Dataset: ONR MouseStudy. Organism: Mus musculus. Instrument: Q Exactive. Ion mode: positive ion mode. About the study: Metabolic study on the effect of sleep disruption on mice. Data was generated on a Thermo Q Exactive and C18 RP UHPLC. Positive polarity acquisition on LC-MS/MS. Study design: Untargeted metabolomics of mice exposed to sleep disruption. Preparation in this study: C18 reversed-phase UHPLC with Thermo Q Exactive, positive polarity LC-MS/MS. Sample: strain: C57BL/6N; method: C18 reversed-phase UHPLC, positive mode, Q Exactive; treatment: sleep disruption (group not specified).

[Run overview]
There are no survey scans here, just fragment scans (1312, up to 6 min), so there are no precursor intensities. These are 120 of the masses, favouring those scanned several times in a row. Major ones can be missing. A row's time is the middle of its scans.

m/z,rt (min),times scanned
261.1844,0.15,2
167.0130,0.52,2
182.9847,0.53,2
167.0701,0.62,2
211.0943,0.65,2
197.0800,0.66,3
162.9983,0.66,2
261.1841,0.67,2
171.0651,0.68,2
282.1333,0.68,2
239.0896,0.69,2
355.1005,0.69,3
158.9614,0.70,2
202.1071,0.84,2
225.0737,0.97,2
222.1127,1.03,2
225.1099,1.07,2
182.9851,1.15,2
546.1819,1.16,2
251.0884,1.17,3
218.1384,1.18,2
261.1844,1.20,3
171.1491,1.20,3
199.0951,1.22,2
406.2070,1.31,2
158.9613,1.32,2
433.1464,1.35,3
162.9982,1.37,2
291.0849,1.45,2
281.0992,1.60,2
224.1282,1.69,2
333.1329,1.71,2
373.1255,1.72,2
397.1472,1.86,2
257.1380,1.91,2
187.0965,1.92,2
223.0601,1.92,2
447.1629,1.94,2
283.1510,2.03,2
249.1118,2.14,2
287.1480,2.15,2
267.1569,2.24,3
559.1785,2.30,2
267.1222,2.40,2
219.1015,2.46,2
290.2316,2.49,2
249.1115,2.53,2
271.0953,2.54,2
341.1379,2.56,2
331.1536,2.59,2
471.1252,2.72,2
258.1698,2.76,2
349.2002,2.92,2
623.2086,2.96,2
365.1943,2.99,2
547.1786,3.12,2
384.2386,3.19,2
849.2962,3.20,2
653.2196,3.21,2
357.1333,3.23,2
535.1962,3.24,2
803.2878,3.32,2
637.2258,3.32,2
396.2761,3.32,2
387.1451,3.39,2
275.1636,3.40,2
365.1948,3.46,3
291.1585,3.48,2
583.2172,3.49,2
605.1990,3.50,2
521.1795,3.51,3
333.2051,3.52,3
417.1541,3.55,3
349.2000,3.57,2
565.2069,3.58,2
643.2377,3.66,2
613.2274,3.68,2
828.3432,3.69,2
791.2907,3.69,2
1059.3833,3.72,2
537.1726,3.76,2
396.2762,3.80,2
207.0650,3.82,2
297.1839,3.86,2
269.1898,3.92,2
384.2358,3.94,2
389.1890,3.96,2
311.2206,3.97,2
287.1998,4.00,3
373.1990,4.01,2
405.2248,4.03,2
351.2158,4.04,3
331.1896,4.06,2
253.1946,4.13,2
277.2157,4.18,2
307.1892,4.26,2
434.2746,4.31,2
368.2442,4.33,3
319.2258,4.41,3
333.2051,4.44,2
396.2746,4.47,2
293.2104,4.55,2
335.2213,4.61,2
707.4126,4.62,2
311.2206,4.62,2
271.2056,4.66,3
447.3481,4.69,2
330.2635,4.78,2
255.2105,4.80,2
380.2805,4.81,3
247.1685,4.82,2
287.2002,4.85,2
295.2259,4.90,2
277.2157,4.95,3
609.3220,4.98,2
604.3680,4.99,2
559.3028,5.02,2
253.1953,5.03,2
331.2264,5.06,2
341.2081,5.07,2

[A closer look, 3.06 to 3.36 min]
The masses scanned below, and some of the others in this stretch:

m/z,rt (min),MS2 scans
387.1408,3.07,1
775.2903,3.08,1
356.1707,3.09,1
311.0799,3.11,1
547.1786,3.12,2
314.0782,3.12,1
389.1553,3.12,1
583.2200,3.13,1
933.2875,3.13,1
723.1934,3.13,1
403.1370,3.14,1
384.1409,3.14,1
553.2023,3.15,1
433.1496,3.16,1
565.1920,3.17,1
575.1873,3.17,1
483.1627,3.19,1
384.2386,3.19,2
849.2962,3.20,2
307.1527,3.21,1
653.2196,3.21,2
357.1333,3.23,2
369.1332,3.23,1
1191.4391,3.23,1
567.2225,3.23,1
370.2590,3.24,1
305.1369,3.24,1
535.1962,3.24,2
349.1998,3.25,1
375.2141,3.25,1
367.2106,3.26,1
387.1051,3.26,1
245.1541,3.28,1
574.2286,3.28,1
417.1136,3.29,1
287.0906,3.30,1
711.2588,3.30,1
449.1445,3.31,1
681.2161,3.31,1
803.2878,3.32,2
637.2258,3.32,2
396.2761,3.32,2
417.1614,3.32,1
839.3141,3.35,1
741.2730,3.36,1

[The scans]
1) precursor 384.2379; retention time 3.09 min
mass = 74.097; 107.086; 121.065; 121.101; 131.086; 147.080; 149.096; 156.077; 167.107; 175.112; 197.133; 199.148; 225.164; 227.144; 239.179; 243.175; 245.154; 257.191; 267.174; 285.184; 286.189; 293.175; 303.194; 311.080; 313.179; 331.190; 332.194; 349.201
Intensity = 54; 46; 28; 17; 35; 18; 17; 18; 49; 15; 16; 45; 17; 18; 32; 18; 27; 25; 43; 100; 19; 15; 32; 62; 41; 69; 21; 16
Best ion formula, uncertain: C20H34NO6+. This ion alone may not settle the call. (p = 0.67).
Annotated peaks: 107.086 C8H11+; 121.065 C8H9O+; 121.101 C9H13+; 131.086 C10H11+; 147.080 C10H11O+; 149.096 C10H13O+; 167.107 C10H15O2+; 175.112 C12H15O+; 197.133 C15H17+; 199.148 C15H19+; 225.164 C17H21+; 239.179 C18H23+; 243.175 C17H23O+; 257.191 C18H25O+; 267.174 C19H23O+; 285.184 C19H25O2+; 293.175 C17H25O4+ (loss of C3H9NO2); 303.194 C19H27O3+; 313.179 C20H25O3+; 331.190 C20H27O4+ (loss of 2 H2O + NH3); 349.201 C20H29O5+ (loss of H2O + NH3)

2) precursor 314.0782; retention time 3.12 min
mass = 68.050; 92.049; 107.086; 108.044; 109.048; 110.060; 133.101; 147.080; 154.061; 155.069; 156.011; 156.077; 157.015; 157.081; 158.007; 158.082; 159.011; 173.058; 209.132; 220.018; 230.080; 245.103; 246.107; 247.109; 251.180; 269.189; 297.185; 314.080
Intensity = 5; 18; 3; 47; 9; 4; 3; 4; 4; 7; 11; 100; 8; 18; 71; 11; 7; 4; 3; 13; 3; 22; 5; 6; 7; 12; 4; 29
Low-mass fragments fit 158.082 C7H12NO3+, 108.044 C6H6NO+, 92.049 C6H6N+, 68.050 C4H6N+. No confident formula. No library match.

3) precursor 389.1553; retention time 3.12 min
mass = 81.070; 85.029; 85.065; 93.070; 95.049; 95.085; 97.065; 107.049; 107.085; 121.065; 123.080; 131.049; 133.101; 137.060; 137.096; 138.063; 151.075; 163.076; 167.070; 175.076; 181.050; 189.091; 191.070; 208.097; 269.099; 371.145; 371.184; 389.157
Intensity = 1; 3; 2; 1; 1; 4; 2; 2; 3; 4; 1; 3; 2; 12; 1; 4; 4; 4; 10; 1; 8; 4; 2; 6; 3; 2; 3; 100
Neutral losses: H2O to 371.145. Ranked ion formulas (unconfirmed): C16H25N2O9+, score 0.71. The first would be C16H24N2O9 as [M+H]+. Under C16H25N2O9+: assigned product ions: 371.145 C16H23N2O8+, 269.099 C8H17N2O8+, 208.097 C11H14NO3+, 191.070 C11H11O3+, 189.091 C12H13O2+, 181.050 C9H9O4+, 175.076 C11H11O2+, 167.070 C9H11O3+, 163.076 C10H11O2+, 151.075 C9H11O2+, 137.096 C9H13O+, 137.060 C8H9O2+, 133.101 C10H13+, 131.049 C9H7O+, 123.080 C8H11O+, 121.065 C8H9O+, 107.085 C8H11+, 107.049 C7H7O+, 97.065 C6H9O+, 95.085 C7H11+, 95.049 C6H7O+, 93.070 C7H9+, 85.065 C5H9O+, 85.029 C4H5O2+, 81.070 C6H9+. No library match.

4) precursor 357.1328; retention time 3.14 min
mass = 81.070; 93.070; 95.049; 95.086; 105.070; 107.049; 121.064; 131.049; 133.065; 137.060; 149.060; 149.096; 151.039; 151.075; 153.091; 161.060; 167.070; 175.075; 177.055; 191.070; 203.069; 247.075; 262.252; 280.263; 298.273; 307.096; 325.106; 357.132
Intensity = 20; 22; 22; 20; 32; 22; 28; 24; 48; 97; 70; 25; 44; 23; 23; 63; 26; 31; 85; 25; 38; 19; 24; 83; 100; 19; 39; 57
Best ion formula, uncertain: C20H21O6+. (p = 0.80).
Annotated peaks: 81.070 C6H9+; 93.070 C7H9+; 95.049 C6H7O+; 95.086 C7H11+; 105.070 C8H9+; 107.049 C7H7O+; 121.064 C8H9O+; 131.049 C9H7O+; 133.065 C9H9O+; 137.060 C8H9O2+; 149.060 C9H9O2+; 149.096 C10H13O+; 151.039 C8H7O3+; 151.075 C9H11O2+; 153.091 C9H13O2+; 161.060 C10H9O2+; 167.070 C9H11O3+; 175.075 C11H11O2+; 177.055 C10H9O3+; 191.070 C11H11O3+; 247.075 C17H11O2+; 307.096 C19H15O4+; 325.106 C19H17O5+ (loss of CH4O); 357.132 C20H21O6+ precursor

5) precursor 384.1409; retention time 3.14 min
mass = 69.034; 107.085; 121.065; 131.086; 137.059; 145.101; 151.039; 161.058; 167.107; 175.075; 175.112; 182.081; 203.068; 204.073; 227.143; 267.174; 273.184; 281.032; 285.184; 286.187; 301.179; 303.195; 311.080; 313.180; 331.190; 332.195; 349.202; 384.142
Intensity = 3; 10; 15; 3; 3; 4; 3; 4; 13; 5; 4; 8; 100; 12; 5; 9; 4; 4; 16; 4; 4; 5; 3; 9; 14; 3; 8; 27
Low-mass fragments fit 121.065 C8H9O+, 107.085 C8H11+. Ranked ion formulas (unconfirmed): C17H26N3O3S2+, score 0.12. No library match.

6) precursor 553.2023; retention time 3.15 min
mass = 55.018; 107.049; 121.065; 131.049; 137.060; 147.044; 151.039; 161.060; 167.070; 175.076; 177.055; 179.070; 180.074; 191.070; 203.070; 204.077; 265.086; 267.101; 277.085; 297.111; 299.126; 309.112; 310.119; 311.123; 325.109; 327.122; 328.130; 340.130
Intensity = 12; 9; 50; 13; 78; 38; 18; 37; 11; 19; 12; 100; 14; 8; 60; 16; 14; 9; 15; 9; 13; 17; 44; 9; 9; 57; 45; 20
Best ion formula, uncertain: C30H33O10+. (p = 0.77).
Annotated peaks: 55.018 C3H3O+; 107.049 C7H7O+; 121.065 C8H9O+; 131.049 C9H7O+; 137.060 C8H9O2+; 147.044 C9H7O2+; 151.039 C8H7O3+; 161.060 C10H9O2+; 167.070 C9H11O3+; 175.076 C11H11O2+; 177.055 C10H9O3+; 179.070 C10H11O3+; 191.070 C11H11O3+; 203.070 C12H11O3+; 204.077 C12H12O3+•; 265.086 C17H13O3+; 267.101 C17H15O3+; 277.085 C18H13O3+; 297.111 C18H17O4+; 309.112 C19H17O4+; 310.119 C19H18O4+•; 325.109 C19H17O5+; 327.122 C19H19O5+; 328.130 C19H20O5+•; 340.130 C20H20O5+•

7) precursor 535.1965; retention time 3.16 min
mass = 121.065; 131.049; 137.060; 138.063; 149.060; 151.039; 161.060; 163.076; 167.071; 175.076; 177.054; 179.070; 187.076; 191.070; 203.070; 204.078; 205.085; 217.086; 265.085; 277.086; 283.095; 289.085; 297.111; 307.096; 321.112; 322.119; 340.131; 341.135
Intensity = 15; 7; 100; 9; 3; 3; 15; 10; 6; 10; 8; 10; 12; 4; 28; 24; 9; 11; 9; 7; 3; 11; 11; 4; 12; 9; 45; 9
Ion C30H31O9+, likely [M+H]+ of C30H30O9; structure open. (p = 0.74).
Candidates for C30H30O9 [M+H]+, with the chance of each: COc1cc(C2Oc3c(OC)cc(C4Oc5c(OC)cc(C=CC=O)cc5C4CO)cc3C2CO)ccc1O: 0.08; COc1cc(C=C(CO)Oc2ccc(C3Oc4c(OC)cc(C=CC=O)cc4C3CO)cc2OC)ccc1O (in silico): 0.06; COC(=O)C=Cc1ccc(OC(CO)C(Oc2ccc(C=CC(=O)OC)cc2)c2ccc(O)c(OC)c2)cc1: 0.03; not listed: 0.83
Annotated peaks: 121.065 C8H9O+; 131.049 C9H7O+; 137.060 C8H9O2+; 161.060 C10H9O2+; 163.076 C10H11O2+; 167.071 C9H11O3+; 175.076 C11H11O2+; 177.054 C10H9O3+; 179.070 C10H11O3+; 187.076 C12H11O2+; 203.070 C12H11O3+; 204.078 C12H12O3+•; 205.085 C12H13O3+; 217.086 C13H13O3+; 265.085 C17H13O3+; 277.086 C18H13O3+; 289.085 C19H13O3+; 297.111 C18H17O4+; 321.112 C20H17O4+; 340.131 C20H20O5+•

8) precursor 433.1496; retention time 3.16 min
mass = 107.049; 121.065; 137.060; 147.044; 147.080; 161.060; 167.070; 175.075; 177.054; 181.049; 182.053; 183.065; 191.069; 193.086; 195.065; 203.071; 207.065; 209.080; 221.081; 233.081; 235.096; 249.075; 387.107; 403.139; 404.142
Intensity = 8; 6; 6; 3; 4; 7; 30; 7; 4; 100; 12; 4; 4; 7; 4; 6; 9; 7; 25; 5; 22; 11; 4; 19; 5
Ion C22H25O9+, likely [M+H]+ of C22H24O9; structure open. (p = 0.86).
Annotated peaks: 107.049 C7H7O+; 121.065 C8H9O+; 137.060 C8H9O2+; 147.080 C10H11O+; 161.060 C10H9O2+; 167.070 C9H11O3+; 175.075 C11H11O2+; 177.054 C10H9O3+; 181.049 C9H9O4+; 191.069 C11H11O3+; 193.086 C11H13O3+; 203.071 C12H11O3+; 207.065 C11H11O4+; 221.081 C12H13O4+; 233.081 C13H13O4+; 235.096 C13H15O4+; 249.075 C13H13O5+; 403.139 C21H23O8+ (loss of CH2O)

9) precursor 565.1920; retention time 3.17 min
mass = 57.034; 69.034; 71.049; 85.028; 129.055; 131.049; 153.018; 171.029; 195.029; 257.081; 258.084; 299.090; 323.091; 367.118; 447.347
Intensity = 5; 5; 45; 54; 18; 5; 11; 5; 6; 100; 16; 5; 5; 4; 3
[M+H]+ of C27H32O13; a weak lead is CC1OC(OCC2OC(Oc3cc(O)c4c(c3)OC(c3ccccc3)CC4=O)C(O)C(O)C2O)C(O)C(O)C1O or something close to it. (p = 0.53). Class: Flavonoids.
Candidates for C27H32O13 [M+H]+, with the chance of each: CC1OC(OCC2OC(Oc3cc(O)c4c(c3)OC(c3ccccc3)CC4=O)C(O)C(O)C2O)C(O)C(O)C1O: 0.33; Pinocembrin 7-rhamnosylglucoside, CC1OC(OC2C(Oc3cc(O)c4c(c3)OC(c3ccccc3)CC4=O)OC(CO)C(O)C2O)C(O)C(O)C1O: 0.11; not listed: 0.56
Annotated peaks: 57.034 C3H5O+; 69.034 C4H5O+; 71.049 C4H7O+; 85.028 C4H5O2+; 129.055 C6H9O3+; 131.049 C9H7O+; 153.018 C7H5O4+; 171.029 C7H7O5+; 195.029 C9H7O5+; 257.081 C15H13O4+; 299.090 C17H15O5+; 323.091 C19H15O5+

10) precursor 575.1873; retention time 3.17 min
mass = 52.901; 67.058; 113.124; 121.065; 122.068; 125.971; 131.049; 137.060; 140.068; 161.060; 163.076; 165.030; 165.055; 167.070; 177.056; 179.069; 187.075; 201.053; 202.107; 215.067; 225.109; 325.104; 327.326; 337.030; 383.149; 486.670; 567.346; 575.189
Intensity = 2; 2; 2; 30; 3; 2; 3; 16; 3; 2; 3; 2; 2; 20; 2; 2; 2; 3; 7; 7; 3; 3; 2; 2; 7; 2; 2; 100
Best ion formula, uncertain: C30H32NaO10+. This ion alone may not settle the call. (p = 0.76).
Annotated peaks: 121.065 C8H9O+; 131.049 C9H7O+; 137.060 C8H9O2+; 161.060 C10H9O2+; 163.076 C10H11O2+; 165.030 C10H6NaO+; 165.055 C9H9O3+; 167.070 C9H11O3+; 187.075 C12H11O2+; 215.067 C11H12NaO3+; 225.109 C10H18NaO4+; 325.104 C17H18NaO5+; 383.149 C22H23O6+; 575.189 C30H32NaO10+ precursor

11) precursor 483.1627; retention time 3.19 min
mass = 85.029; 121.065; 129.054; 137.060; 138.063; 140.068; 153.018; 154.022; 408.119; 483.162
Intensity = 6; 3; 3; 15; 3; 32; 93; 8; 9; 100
Ion C24H28NaO9+, likely [M+Na]+ of C24H28O9; structure open. This ion alone may not settle the call. (p = 0.77).
Annotated peaks: 85.029 C4H5O2+; 137.060 C8H9O2+; 153.018 C7H5O4+; 483.162 C24H28NaO9+ precursor

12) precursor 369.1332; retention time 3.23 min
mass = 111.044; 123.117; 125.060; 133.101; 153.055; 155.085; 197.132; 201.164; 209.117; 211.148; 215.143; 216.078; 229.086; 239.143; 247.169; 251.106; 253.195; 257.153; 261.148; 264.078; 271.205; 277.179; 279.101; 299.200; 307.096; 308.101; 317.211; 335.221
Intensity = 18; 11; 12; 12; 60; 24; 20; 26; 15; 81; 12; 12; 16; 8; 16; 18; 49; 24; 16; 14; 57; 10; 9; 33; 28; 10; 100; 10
The ion is C21H21O6+. A better scan would help confirm this.

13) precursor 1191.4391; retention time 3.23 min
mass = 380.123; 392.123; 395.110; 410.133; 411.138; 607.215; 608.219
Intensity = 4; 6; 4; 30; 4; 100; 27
Best ion formula, uncertain: C62H72NaO22+. This ion alone may not settle the call. Much of the strong signal is not assigned to this ion.

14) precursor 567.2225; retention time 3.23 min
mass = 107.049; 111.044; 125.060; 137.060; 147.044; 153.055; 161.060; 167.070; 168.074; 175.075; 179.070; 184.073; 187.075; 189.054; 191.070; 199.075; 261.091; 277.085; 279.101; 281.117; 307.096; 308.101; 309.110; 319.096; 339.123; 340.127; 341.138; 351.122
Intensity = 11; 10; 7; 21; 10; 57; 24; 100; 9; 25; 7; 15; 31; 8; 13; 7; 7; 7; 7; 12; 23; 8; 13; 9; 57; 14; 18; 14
Best ion formula, uncertain: C31H35O10+. (p = 0.77).
Annotated peaks: 107.049 C7H7O+; 111.044 C6H7O2+; 125.060 C7H9O2+; 137.060 C8H9O2+; 147.044 C9H7O2+; 153.055 C8H9O3+; 161.060 C10H9O2+; 167.070 C9H11O3+; 175.075 C11H11O2+; 179.070 C10H11O3+; 187.075 C12H11O2+; 189.054 C11H9O3+; 191.070 C11H11O3+; 199.075 C13H11O2+; 261.091 C18H13O2+; 277.085 C18H13O3+; 279.101 C18H15O3+; 281.117 C18H17O3+; 307.096 C19H15O4+; 319.096 C20H15O4+; 339.123 C20H19O5+; 341.138 C20H21O5+; 351.122 C21H19O5+

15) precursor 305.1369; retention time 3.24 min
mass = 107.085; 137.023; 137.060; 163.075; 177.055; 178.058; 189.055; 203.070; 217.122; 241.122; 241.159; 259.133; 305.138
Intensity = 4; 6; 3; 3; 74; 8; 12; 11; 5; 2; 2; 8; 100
Ion C17H21O5+, likely [M+H]+ of C17H20O5; structure open. (p = 0.98). Class: Prenol lipids.
Candidates for C17H20O5 [M+H]+, with the chance of each: CC1(C(=O)O)CCCC2(C)c3cc(O)c(O)cc3C(=O)CC12 (in silico): 0.09; CC1(C(=O)O)CCCC2(C)c3ccc(O)c(O)c3C(=O)CC12 (in silico): 0.06; not listed: 0.85
Annotated peaks: 107.085 C8H11+; 137.023 C7H5O3+; 163.075 C10H11O2+; 177.055 C10H9O3+; 189.055 C11H9O3+; 203.070 C12H11O3+; 217.122 C14H17O2+ (loss of C3H4O3); 259.133 C16H19O3+ (loss of CH2O2); 305.138 C17H21O5+ precursor

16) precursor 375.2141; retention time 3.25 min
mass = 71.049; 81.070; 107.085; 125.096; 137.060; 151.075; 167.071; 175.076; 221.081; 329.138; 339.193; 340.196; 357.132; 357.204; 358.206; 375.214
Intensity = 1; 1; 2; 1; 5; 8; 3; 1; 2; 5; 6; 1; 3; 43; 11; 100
Ion C20H32NaO5+, likely [M+Na]+ of C20H32O5; structure open. (p = 1.00).
Candidates for C20H32O5 [M+Na]+, with the chance of each: Prostaglandin E2, CCCCCC(O)C=CC1C(O)CC(=O)C1CC=CCCCC(=O)O: 0.15; PGI2, CCCCCC(O)C=CC1C(O)CC2OC(=CCCCC(=O)O)CC21: 0.08; CC1=CC(=O)CC(C)(O)C2C(O)CC(C)(O)C2C(=O)C(C(C)C)CC1: 0.08; not listed: 0.69
Annotated peaks: 137.060 C8H9O2+; 151.075 C9H11O2+; 167.071 C9H11O3+; 357.204 C20H30NaO4+ (loss of H2O); 375.214 C20H32NaO5+ precursor

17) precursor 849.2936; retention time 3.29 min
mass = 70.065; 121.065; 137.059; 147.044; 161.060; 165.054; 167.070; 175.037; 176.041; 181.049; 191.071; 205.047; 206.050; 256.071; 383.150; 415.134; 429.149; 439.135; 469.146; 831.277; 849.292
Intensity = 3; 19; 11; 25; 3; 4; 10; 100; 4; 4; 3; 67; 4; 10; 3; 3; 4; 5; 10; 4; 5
Ion C42H50NaO17+, likely [M+Na]+ of C42H50O17; structure open. (p = 0.86).
Annotated peaks: 121.065 C8H9O+; 137.059 C8H9O2+; 147.044 C9H7O2+; 167.070 C9H11O3+; 175.037 C8H8NaO3+; 181.049 C9H9O4+; 205.047 C9H10NaO4+; 256.071 C13H13NaO4+•; 429.149 C30H21O3+; 469.146 C23H26NaO9+; 849.292 C42H50NaO17+ precursor

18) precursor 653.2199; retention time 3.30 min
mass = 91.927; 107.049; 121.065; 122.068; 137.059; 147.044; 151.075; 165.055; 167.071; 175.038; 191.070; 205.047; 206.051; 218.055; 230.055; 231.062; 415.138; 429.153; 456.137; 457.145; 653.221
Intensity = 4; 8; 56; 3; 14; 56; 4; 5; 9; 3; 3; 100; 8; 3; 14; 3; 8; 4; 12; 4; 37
[M+Na]+ of C32H38O13; a weak lead is CC=C1C(OC2OC(CO)C(O)C(O)C2O)OC=C(C(=O)OCCc2ccc(O)cc2)C1CC(=O)OCCc1ccc(O)cc1 or something close to it. (p = 0.56).
Annotated peaks: 107.049 C7H7O+; 121.065 C8H9O+; 137.059 C8H9O2+; 147.044 C9H7O2+; 165.055 C9H9O3+; 167.071 C9H11O3+; 205.047 C9H10NaO4+; 230.055 C11H11NaO4+•; 456.137 C22H25NaO9+•; 653.221 C32H38NaO13+ precursor

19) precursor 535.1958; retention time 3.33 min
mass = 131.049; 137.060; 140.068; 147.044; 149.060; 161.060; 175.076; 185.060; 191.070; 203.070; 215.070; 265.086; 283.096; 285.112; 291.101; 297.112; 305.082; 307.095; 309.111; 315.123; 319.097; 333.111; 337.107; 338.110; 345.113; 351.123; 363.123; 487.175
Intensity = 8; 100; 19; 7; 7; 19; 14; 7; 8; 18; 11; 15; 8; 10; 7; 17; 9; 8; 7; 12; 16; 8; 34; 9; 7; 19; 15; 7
Ion C30H31O9+, likely [M+H]+ of C30H30O9; structure open. (p = 0.83).
Candidates for C30H30O9 [M+H]+, with the chance of each: COc1cc(C2Oc3c(OC)cc(C4Oc5c(OC)cc(C=CC=O)cc5C4CO)cc3C2CO)ccc1O: 0.43; not listed: 0.57
Annotated peaks: 131.049 C9H7O+; 137.060 C8H9O2+; 147.044 C9H7O2+; 149.060 C9H9O2+; 161.060 C10H9O2+; 175.076 C11H11O2+; 185.060 C12H9O2+; 191.070 C11H11O3+; 203.070 C12H11O3+; 215.070 C13H11O3+; 265.086 C17H13O3+; 283.096 C17H15O4+; 285.112 C17H17O4+; 291.101 C19H15O3+; 297.112 C18H17O4+; 305.082 C19H13O4+; 309.111 C19H17O4+; 315.123 C18H19O5+; 319.097 C20H15O4+; 333.111 C21H17O4+; 337.107 C20H17O5+; 345.113 C22H17O4+; 351.123 C21H19O5+; 363.123 C22H19O5+; 487.175 C29H27O7+ (loss of CH4O2)

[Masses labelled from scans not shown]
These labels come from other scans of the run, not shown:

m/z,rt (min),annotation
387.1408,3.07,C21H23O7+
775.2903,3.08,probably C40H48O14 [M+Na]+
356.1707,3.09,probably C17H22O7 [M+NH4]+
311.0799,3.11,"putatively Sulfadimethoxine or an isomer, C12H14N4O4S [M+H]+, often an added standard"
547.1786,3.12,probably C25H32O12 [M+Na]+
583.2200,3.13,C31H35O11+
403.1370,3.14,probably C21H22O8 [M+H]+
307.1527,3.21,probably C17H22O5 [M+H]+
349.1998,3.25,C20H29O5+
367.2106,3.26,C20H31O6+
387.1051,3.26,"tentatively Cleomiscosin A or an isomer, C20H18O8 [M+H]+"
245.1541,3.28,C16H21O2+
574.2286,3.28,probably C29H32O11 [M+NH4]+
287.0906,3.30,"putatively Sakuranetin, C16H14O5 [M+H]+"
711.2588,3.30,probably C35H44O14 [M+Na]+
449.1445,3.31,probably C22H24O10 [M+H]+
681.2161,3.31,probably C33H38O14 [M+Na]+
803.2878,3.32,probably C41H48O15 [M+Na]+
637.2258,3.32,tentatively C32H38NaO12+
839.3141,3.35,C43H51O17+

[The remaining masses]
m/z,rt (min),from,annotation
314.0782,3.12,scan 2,unknown
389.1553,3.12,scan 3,unknown
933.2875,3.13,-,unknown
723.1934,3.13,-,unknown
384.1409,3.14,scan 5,unknown
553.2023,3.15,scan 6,tentatively C30H33O10+
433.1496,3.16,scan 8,probably C22H24O9 [M+H]+
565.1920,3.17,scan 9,"tentatively CC1OC(OCC2OC(Oc3cc(O)c4c(c3)OC(c3ccccc3)CC4=O)C(O)C(O)C2O)C(O)C(O)C1O or an isomer, C27H32O13 [M+H]+"
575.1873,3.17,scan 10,tentatively C30H32NaO10+
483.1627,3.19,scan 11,probably C24H28O9 [M+Na]+
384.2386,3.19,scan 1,tentatively C20H34NO6+
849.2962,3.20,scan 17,probably C42H50O17 [M+Na]+
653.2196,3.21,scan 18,"tentatively CC=C1C(OC2OC(CO)C(O)C(O)C2O)OC=C(C(=O)OCCc2ccc(O)cc2)C1CC(=O)OCCc1ccc(O)cc1 or an isomer, C32H38O13 [M+Na]+"
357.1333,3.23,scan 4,tentatively C20H21O6+
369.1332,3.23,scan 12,probably C21H21O6+
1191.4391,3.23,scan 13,tentatively C62H72NaO22+ (the spectrum may be mixed)
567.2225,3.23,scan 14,tentatively C31H35O10+
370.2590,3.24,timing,probably [M+NH4]+ of the molecule that gives 375.2141 (C20H32O5)
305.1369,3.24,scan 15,probably C17H20O5 [M+H]+
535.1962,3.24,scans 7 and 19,probably C30H30O9 [M+H]+
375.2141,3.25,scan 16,probably C20H32O5 [M+Na]+
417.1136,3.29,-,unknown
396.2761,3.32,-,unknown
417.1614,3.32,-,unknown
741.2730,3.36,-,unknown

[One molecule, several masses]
- At 3.25 min, 2 masses probably come from one molecule, C20H32O5: 375.2141 [M+Na]+ and 370.2590 [M+NH4]+.